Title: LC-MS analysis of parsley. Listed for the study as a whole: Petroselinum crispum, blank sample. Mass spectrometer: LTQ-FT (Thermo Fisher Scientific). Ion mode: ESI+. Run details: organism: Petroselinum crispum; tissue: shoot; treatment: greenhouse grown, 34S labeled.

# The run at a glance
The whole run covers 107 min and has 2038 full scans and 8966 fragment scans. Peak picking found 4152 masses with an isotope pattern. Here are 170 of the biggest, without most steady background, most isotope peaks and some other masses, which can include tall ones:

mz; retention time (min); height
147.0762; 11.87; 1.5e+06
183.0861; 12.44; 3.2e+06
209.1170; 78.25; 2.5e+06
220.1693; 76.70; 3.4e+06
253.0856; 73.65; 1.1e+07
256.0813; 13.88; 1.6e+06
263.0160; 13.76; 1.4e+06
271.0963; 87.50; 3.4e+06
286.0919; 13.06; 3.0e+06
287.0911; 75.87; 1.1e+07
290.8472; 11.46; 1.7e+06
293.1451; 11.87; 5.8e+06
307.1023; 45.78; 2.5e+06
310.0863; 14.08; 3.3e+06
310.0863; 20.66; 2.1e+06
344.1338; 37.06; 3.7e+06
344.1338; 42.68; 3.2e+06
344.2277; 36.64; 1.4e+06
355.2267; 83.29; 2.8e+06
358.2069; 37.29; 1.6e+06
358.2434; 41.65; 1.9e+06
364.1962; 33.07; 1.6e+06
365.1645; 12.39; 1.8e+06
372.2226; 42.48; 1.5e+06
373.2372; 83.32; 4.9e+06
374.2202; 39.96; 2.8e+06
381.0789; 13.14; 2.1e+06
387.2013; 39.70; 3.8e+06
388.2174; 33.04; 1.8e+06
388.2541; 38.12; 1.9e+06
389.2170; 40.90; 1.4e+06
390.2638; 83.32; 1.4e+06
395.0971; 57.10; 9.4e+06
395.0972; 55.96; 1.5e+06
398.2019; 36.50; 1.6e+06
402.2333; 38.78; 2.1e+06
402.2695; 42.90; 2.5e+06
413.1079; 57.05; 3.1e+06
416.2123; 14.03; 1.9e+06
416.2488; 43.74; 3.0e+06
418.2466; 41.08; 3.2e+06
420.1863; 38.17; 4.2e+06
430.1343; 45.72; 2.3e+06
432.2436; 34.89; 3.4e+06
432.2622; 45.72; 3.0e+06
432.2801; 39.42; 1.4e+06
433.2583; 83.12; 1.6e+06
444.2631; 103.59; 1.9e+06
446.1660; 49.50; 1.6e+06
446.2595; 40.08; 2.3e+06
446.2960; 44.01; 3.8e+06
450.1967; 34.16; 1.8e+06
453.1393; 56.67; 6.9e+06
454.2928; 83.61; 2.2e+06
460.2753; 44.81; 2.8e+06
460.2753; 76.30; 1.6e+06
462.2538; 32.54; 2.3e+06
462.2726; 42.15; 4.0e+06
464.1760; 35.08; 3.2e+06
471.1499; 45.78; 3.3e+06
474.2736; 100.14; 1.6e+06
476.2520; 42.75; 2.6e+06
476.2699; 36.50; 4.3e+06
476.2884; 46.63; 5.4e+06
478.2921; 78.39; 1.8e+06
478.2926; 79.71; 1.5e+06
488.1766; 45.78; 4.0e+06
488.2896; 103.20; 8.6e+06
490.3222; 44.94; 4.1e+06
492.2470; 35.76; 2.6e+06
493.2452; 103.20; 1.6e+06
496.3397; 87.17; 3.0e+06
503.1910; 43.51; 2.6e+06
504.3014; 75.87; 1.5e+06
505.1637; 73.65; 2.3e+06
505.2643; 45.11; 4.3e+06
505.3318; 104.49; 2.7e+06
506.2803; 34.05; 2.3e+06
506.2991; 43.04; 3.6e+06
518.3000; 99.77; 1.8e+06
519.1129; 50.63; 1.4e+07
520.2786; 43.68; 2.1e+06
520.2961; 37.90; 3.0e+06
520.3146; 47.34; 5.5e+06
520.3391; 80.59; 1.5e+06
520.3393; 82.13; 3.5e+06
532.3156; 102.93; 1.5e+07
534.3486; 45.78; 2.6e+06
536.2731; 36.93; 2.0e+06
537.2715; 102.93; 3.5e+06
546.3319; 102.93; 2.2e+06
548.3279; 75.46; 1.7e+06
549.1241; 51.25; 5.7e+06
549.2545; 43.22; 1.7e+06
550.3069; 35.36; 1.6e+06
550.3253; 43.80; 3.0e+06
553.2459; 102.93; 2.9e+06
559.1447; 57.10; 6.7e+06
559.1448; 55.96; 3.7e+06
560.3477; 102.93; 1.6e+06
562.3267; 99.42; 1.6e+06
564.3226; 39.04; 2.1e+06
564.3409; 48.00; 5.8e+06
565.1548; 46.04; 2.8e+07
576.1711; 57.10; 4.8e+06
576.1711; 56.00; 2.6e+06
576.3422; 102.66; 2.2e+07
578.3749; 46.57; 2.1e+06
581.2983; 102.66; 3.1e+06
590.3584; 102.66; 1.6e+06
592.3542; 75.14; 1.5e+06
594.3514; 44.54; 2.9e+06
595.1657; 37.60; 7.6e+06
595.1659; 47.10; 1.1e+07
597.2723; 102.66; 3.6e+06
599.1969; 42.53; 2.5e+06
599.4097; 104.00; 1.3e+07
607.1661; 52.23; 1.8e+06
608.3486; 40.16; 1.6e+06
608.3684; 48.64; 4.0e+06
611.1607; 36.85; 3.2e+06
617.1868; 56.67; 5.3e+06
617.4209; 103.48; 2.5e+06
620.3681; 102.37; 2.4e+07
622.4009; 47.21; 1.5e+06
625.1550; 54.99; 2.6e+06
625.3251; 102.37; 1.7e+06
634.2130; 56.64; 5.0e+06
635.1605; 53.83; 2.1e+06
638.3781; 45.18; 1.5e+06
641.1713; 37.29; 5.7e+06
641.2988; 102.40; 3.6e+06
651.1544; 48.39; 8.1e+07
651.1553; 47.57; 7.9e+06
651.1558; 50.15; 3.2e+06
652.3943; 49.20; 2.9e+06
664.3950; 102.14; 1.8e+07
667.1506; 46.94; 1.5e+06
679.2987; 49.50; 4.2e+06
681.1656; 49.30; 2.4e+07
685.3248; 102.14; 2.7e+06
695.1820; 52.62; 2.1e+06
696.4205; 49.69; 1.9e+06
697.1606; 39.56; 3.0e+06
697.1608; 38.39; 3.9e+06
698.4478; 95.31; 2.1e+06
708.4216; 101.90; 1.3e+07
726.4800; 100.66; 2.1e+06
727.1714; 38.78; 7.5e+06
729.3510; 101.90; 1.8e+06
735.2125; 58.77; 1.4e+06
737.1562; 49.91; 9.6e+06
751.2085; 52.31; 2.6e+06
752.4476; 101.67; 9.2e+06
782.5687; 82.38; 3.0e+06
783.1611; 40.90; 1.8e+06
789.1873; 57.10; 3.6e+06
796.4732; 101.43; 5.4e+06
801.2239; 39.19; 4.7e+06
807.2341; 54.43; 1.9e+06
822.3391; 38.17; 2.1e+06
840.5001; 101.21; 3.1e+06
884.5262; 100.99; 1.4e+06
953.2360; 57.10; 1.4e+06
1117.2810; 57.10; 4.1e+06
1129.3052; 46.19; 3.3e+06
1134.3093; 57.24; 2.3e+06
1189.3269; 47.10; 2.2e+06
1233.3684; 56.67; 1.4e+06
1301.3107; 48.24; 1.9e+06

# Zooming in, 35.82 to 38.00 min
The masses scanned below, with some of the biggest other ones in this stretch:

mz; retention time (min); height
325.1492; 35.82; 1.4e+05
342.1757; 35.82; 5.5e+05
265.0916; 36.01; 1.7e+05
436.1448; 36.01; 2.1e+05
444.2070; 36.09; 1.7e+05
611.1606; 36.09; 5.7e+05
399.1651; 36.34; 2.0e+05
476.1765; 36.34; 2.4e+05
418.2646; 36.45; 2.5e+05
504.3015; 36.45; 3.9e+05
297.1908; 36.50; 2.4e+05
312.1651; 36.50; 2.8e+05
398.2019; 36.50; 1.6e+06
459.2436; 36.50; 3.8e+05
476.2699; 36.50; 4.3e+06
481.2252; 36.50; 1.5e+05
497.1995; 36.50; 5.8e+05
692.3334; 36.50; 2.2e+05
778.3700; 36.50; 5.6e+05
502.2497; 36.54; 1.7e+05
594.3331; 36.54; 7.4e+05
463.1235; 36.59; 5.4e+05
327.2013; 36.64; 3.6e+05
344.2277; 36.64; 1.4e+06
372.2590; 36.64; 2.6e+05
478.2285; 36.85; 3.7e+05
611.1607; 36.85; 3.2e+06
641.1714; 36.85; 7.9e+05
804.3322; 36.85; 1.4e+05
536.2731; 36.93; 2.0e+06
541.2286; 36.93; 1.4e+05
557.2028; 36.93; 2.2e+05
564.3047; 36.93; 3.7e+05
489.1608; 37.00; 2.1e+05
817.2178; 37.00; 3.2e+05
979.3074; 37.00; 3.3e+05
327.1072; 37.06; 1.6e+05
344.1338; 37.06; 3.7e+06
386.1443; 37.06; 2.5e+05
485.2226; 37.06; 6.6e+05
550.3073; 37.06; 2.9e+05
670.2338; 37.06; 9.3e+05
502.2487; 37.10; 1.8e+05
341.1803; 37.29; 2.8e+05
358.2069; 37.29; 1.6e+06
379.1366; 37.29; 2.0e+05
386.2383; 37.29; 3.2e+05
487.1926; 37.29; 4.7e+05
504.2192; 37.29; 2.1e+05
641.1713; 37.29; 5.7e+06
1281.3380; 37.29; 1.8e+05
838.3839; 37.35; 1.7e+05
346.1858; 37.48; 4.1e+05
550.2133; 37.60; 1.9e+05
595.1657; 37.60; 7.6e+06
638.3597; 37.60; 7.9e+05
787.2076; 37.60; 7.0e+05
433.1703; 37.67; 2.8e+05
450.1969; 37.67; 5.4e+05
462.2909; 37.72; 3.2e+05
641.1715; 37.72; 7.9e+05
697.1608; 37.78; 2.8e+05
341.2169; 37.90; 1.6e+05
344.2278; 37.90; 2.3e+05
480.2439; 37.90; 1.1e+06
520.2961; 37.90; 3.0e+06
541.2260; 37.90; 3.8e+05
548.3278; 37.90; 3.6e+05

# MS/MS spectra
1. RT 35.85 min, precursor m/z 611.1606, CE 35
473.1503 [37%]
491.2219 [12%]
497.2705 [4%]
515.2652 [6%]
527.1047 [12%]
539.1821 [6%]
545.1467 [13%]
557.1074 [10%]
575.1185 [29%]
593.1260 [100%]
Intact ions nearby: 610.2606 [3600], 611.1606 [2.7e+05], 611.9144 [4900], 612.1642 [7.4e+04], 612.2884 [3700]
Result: The ion is C27H31O16+. A better scan would help confirm this. Much of the strong signal is not assigned to this ion.

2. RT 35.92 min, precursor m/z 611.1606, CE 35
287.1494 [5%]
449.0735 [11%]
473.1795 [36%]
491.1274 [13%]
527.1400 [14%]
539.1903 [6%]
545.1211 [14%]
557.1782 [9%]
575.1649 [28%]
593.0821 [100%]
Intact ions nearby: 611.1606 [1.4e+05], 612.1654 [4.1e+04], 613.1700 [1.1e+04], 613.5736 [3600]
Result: Ion formula probably C27H31O16+. Much of the strong signal is not assigned to this ion.

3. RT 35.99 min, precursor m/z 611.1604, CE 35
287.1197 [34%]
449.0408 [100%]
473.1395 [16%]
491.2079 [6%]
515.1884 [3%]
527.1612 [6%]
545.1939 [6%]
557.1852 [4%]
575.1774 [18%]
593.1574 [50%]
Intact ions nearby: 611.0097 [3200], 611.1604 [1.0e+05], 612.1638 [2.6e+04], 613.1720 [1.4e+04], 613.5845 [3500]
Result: The ion is C27H31O16+. A better scan would help confirm this. Much of the strong signal is not assigned to this ion.

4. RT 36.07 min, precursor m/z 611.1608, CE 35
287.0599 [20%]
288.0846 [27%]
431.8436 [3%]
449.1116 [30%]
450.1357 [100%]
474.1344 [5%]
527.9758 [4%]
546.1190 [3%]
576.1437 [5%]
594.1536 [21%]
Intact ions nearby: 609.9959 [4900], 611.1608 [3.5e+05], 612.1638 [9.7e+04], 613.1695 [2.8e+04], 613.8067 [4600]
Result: The ion is C27H31O16+. (p = 0.91).
Assigned peaks: 450.1357 C18H26O13+•; 288.0846 C12H16O8+•; 287.0599 C8H15O11+

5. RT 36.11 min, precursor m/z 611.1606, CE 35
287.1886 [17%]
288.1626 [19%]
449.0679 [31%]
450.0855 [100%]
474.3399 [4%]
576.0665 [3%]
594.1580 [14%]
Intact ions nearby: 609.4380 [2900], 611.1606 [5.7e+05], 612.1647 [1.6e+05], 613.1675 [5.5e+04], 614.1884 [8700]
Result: Ion formula probably C27H31O16+. A better scan would help confirm this. Much of the strong signal is not assigned to this ion.

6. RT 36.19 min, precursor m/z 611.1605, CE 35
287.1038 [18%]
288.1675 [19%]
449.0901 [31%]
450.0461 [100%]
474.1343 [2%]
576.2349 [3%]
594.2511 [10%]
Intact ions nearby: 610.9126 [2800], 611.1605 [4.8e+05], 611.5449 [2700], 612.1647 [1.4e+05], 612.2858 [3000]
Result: Ion formula probably C27H31O16+. A better scan would help confirm this.

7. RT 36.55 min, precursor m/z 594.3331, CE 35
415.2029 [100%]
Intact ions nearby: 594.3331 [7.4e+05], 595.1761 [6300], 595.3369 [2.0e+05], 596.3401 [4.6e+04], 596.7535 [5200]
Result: Formula candidates: C37H44N3O4+, score 0.16. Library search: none.

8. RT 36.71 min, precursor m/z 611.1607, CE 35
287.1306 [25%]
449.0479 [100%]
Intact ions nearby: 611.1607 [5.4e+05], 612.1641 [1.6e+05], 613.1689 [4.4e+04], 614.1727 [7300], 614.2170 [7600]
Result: Ion formula probably C27H31O16+. A better scan would help confirm this. Much of the strong signal is not assigned to this ion.

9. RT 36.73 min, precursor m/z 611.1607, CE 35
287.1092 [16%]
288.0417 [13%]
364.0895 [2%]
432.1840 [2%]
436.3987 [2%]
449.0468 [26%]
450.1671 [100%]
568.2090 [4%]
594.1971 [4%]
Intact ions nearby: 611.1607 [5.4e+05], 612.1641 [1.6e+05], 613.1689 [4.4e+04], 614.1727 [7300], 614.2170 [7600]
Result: Ion formula probably C27H31O16+. A better scan would help confirm this. (p = 0.90)

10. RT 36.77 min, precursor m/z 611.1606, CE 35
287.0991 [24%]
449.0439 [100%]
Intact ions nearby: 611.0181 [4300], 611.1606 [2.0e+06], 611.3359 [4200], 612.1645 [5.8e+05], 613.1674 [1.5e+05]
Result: Ion formula probably C27H31O16+. A better scan would help confirm this. Much of the strong signal is not assigned to this ion.

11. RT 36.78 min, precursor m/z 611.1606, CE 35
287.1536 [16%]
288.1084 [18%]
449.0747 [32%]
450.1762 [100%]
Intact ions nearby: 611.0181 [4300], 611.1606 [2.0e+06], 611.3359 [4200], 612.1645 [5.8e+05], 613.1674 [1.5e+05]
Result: Ion formula probably C27H31O16+. A better scan would help confirm this. Much of the strong signal is not assigned to this ion.

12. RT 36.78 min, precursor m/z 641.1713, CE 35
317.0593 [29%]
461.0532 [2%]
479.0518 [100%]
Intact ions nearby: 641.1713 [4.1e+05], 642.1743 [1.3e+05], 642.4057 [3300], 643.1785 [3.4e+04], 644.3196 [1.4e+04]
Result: Ion formula probably C28H33O17+. A better scan would help confirm this. Much of the strong signal is not assigned to this ion.

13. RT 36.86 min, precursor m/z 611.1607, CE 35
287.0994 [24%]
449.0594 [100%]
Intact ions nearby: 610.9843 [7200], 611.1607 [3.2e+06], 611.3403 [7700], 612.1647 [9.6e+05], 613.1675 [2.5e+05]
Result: Ion formula probably C27H31O16+. A better scan would help confirm this.

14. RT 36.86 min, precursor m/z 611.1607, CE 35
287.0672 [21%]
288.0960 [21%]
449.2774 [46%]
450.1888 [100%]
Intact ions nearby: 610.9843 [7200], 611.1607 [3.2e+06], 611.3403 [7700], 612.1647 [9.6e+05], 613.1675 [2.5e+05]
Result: Ion formula probably C27H31O16+. A better scan would help confirm this.

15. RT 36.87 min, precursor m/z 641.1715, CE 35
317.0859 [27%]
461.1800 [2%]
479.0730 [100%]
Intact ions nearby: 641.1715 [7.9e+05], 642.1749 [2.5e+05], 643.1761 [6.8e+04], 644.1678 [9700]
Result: Ion formula probably C28H33O17+. A better scan would help confirm this. Much of the strong signal is not assigned to this ion.

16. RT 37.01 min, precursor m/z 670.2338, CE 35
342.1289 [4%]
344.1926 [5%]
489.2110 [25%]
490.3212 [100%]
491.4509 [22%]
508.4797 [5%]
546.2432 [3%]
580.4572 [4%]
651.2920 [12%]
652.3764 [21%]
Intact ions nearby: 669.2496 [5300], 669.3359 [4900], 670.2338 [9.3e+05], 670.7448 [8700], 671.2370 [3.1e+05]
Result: Ion formula probably C30H40NO16+. Much of the strong signal is not assigned to this ion.

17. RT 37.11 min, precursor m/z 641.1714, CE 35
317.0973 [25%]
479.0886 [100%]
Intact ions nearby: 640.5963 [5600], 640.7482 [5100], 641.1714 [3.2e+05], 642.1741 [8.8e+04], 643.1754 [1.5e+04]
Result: Ion formula probably C28H33O17+. A better scan would help confirm this. Much of the strong signal is not assigned to this ion.

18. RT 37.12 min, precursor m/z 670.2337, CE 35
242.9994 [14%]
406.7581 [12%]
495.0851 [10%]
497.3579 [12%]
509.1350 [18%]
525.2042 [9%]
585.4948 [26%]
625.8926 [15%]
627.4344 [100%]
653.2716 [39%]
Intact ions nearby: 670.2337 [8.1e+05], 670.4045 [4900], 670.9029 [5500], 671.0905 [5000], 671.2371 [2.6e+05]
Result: Ion formula probably C30H40NO16+. Much of the strong signal is not assigned to this ion.

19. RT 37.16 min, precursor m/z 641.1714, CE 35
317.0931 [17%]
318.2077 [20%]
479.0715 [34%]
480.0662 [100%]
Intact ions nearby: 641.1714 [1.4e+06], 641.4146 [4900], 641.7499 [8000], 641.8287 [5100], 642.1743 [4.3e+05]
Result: Ion formula probably C28H33O17+. A better scan would help confirm this. Much of the strong signal is not assigned to this ion.

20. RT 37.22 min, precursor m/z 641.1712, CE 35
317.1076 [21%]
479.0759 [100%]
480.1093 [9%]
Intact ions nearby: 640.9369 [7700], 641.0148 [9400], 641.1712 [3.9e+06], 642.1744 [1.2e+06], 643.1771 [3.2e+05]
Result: Ion formula probably C28H33O17+. A better scan would help confirm this. Much of the strong signal is not assigned to this ion.

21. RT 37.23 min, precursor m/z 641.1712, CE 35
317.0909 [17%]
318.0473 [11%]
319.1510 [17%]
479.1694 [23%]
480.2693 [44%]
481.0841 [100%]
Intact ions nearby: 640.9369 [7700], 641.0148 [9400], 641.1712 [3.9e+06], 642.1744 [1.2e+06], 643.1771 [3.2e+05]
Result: Ion formula probably C28H33O17+. A better scan would help confirm this. (p = 0.80).
Assigned peaks: 481.0841 C17H21O16+
Chance of each structure: Petunidin 3,5-O-diglucoside, COc1cc(-c2[o+]c3cc(O)cc(OC4OC(CO)C(O)C(O)C4O)c3cc2OC2OC(CO)C(O)C(O)C2O)cc(O)c1O as [M]+ (9%); COc1cc(-c2oc3cc(O)cc(O)c3c(=O)c2OC2OC(CO)C(O)C(O)C2O)ccc1OC1OC(O)C(O)C(O)C1CO as [M+H]+ (5%); none of these (86%)

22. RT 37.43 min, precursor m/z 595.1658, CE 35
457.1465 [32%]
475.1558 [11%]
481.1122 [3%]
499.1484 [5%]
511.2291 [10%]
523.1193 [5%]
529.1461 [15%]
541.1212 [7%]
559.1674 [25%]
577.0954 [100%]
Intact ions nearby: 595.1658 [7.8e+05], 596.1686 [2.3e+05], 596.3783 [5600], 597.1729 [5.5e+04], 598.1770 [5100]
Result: Ion formula probably C27H31O15+. A better scan would help confirm this. Much of the strong signal is not assigned to this ion.

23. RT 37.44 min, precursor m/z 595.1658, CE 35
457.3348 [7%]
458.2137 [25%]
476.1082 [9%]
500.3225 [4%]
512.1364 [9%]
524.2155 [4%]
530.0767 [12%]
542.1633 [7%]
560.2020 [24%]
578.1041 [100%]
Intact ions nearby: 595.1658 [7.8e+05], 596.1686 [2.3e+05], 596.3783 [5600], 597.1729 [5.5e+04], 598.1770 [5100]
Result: Ion formula probably C27H31O15+. A better scan would help confirm this. Much of the strong signal is not assigned to this ion.

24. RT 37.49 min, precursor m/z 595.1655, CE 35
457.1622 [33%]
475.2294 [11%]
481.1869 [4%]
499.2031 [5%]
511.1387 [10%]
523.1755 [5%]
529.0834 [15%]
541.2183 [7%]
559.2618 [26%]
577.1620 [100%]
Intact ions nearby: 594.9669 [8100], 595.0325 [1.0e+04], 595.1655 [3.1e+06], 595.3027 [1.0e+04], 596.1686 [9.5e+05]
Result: Ion formula probably C27H31O15+. A better scan would help confirm this.

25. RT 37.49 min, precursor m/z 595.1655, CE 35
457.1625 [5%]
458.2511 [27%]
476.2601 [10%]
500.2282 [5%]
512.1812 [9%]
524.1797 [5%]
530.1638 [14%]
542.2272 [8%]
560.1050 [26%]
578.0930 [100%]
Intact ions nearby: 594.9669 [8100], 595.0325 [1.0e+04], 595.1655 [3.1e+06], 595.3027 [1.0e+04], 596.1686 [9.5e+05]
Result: Ion formula probably C27H31O15+. Much of the strong signal is not assigned to this ion.

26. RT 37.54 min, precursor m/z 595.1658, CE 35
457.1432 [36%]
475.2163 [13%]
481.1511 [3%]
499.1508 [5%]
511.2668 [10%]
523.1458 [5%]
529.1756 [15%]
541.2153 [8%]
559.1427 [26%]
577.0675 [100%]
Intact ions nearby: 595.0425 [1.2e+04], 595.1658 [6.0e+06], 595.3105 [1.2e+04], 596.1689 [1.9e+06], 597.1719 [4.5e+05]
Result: Ion formula probably C27H31O15+. A better scan would help confirm this. Much of the strong signal is not assigned to this ion.

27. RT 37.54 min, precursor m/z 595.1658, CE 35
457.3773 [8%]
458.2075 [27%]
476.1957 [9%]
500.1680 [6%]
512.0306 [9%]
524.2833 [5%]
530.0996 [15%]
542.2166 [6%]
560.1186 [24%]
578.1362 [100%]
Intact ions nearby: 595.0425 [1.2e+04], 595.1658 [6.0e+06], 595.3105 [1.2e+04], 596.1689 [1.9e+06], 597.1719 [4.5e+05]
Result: Ion formula probably C27H31O15+. A better scan would help confirm this.

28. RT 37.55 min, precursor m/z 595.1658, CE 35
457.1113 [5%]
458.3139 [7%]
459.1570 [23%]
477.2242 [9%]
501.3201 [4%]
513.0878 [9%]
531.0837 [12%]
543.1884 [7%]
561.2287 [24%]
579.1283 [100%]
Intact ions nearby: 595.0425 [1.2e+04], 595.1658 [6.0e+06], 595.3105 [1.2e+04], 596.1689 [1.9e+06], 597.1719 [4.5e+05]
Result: Ion formula probably C27H31O15+. A better scan would help confirm this. Much of the strong signal is not assigned to this ion.

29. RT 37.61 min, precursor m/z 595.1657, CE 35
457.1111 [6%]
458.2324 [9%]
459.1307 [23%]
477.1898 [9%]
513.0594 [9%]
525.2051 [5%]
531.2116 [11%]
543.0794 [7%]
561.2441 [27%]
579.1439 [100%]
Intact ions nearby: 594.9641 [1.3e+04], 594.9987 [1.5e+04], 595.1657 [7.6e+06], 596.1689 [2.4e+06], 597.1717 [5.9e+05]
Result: Ion formula probably C27H31O15+. A better scan would help confirm this. Much of the strong signal is not assigned to this ion.

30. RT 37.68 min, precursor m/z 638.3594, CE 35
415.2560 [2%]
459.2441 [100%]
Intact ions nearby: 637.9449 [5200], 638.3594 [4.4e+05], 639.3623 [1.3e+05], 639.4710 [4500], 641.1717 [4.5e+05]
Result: Formula candidates: C37H53NO6P+, score 0.15. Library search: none.

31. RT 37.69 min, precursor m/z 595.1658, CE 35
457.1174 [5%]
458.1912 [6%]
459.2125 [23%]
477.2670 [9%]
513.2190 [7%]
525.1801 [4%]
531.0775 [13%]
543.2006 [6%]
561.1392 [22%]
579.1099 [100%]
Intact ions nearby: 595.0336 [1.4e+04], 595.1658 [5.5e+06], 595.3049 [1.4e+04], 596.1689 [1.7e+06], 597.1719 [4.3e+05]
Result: Ion formula probably C27H31O15+. A better scan would help confirm this. Much of the strong signal is not assigned to this ion.

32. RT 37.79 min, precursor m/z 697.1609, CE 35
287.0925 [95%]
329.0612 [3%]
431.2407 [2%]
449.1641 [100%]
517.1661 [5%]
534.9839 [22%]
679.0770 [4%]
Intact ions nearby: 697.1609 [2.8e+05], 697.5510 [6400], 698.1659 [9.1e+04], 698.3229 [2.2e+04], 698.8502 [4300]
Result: Ion formula probably C30H33O19+. A better scan would help confirm this.

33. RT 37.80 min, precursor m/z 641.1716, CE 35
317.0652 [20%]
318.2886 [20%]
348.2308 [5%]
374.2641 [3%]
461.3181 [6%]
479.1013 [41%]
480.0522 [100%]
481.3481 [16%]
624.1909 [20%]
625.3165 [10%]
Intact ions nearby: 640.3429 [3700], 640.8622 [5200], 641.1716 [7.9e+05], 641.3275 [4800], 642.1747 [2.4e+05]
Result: Ion formula probably C28H33O17+. (p = 0.55).
Assigned peaks: 480.0522 C20H16O14+•; 479.1013 C18H23O15+; 317.0652 C16H13O7+

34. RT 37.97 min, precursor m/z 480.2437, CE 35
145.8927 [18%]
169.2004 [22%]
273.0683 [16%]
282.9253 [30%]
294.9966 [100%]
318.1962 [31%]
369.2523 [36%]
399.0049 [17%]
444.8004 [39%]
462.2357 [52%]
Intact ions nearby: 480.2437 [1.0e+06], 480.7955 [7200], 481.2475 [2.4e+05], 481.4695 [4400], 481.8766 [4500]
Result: Ion formula probably C21H38NO11+. Much of the strong signal is not assigned to this ion.

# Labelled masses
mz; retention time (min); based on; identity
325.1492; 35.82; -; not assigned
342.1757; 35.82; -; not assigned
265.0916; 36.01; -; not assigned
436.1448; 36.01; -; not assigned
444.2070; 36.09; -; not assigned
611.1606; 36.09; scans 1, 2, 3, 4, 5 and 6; probably C27H31O16+ (the spectrum may be mixed)
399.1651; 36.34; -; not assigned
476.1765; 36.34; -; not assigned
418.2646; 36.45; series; likely an ethoxylated polymer, one of a series with steps of C2H4O
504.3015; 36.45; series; likely an ethoxylated polymer, one of a series with steps of C2H4O
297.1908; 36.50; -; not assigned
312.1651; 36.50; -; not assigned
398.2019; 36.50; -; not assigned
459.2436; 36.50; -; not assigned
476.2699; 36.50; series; likely an ethoxylated polymer, one of a series with steps of C2H4O
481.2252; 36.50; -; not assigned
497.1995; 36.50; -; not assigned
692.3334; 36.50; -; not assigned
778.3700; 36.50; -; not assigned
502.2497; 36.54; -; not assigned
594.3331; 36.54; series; likely an ethoxylated polymer, one of a series with steps of C2H4O
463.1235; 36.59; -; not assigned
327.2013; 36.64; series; likely an ethoxylated polymer, one of a series with steps of C2H4O
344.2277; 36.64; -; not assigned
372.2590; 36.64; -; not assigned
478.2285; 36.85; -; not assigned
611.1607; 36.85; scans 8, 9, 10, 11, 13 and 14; tentatively C27H31O16+ (the spectrum may be mixed)
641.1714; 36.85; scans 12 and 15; tentatively C28H33O17+ (the spectrum may be mixed)
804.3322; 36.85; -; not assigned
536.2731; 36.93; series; likely an ethoxylated polymer, one of a series with steps of C2H4O
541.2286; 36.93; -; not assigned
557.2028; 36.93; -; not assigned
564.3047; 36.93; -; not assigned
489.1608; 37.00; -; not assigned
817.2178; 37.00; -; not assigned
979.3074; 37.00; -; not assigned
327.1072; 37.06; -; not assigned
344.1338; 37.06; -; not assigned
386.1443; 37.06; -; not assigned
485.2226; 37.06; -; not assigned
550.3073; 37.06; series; likely an ethoxylated polymer, one of a series with steps of C2H4O
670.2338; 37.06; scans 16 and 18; tentatively C30H40NO16+ (the spectrum may be mixed)
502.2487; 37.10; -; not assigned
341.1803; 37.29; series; likely an ethoxylated polymer, one of a series with steps of C2H4O
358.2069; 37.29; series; likely an ethoxylated polymer, one of a series with steps of C2H4O
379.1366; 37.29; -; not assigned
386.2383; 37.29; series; likely an ethoxylated polymer, one of a series with steps of C2H4O
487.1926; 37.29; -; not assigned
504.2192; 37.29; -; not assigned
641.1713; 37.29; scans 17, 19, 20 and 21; tentatively C28H33O17+ (the spectrum may be mixed)
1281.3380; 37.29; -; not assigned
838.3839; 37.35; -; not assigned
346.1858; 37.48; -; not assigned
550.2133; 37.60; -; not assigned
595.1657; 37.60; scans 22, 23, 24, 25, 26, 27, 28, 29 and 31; tentatively C27H31O15+ (the spectrum may be mixed)
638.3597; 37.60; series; likely an ethoxylated polymer, one of a series with steps of C2H4O
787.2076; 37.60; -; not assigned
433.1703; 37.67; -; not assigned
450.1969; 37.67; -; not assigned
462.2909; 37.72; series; likely an ethoxylated polymer, one of a series with steps of C2H4O
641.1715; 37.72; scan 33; tentatively C28H33O17+
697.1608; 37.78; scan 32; tentatively C30H33O19+
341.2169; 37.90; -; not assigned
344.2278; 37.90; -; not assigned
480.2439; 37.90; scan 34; tentatively C21H38NO11+ (the spectrum may be mixed)
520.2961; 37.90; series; likely an ethoxylated polymer, one of a series with steps of C2H4O
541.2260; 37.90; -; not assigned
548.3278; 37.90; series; likely an ethoxylated polymer, one of a series with steps of C2H4O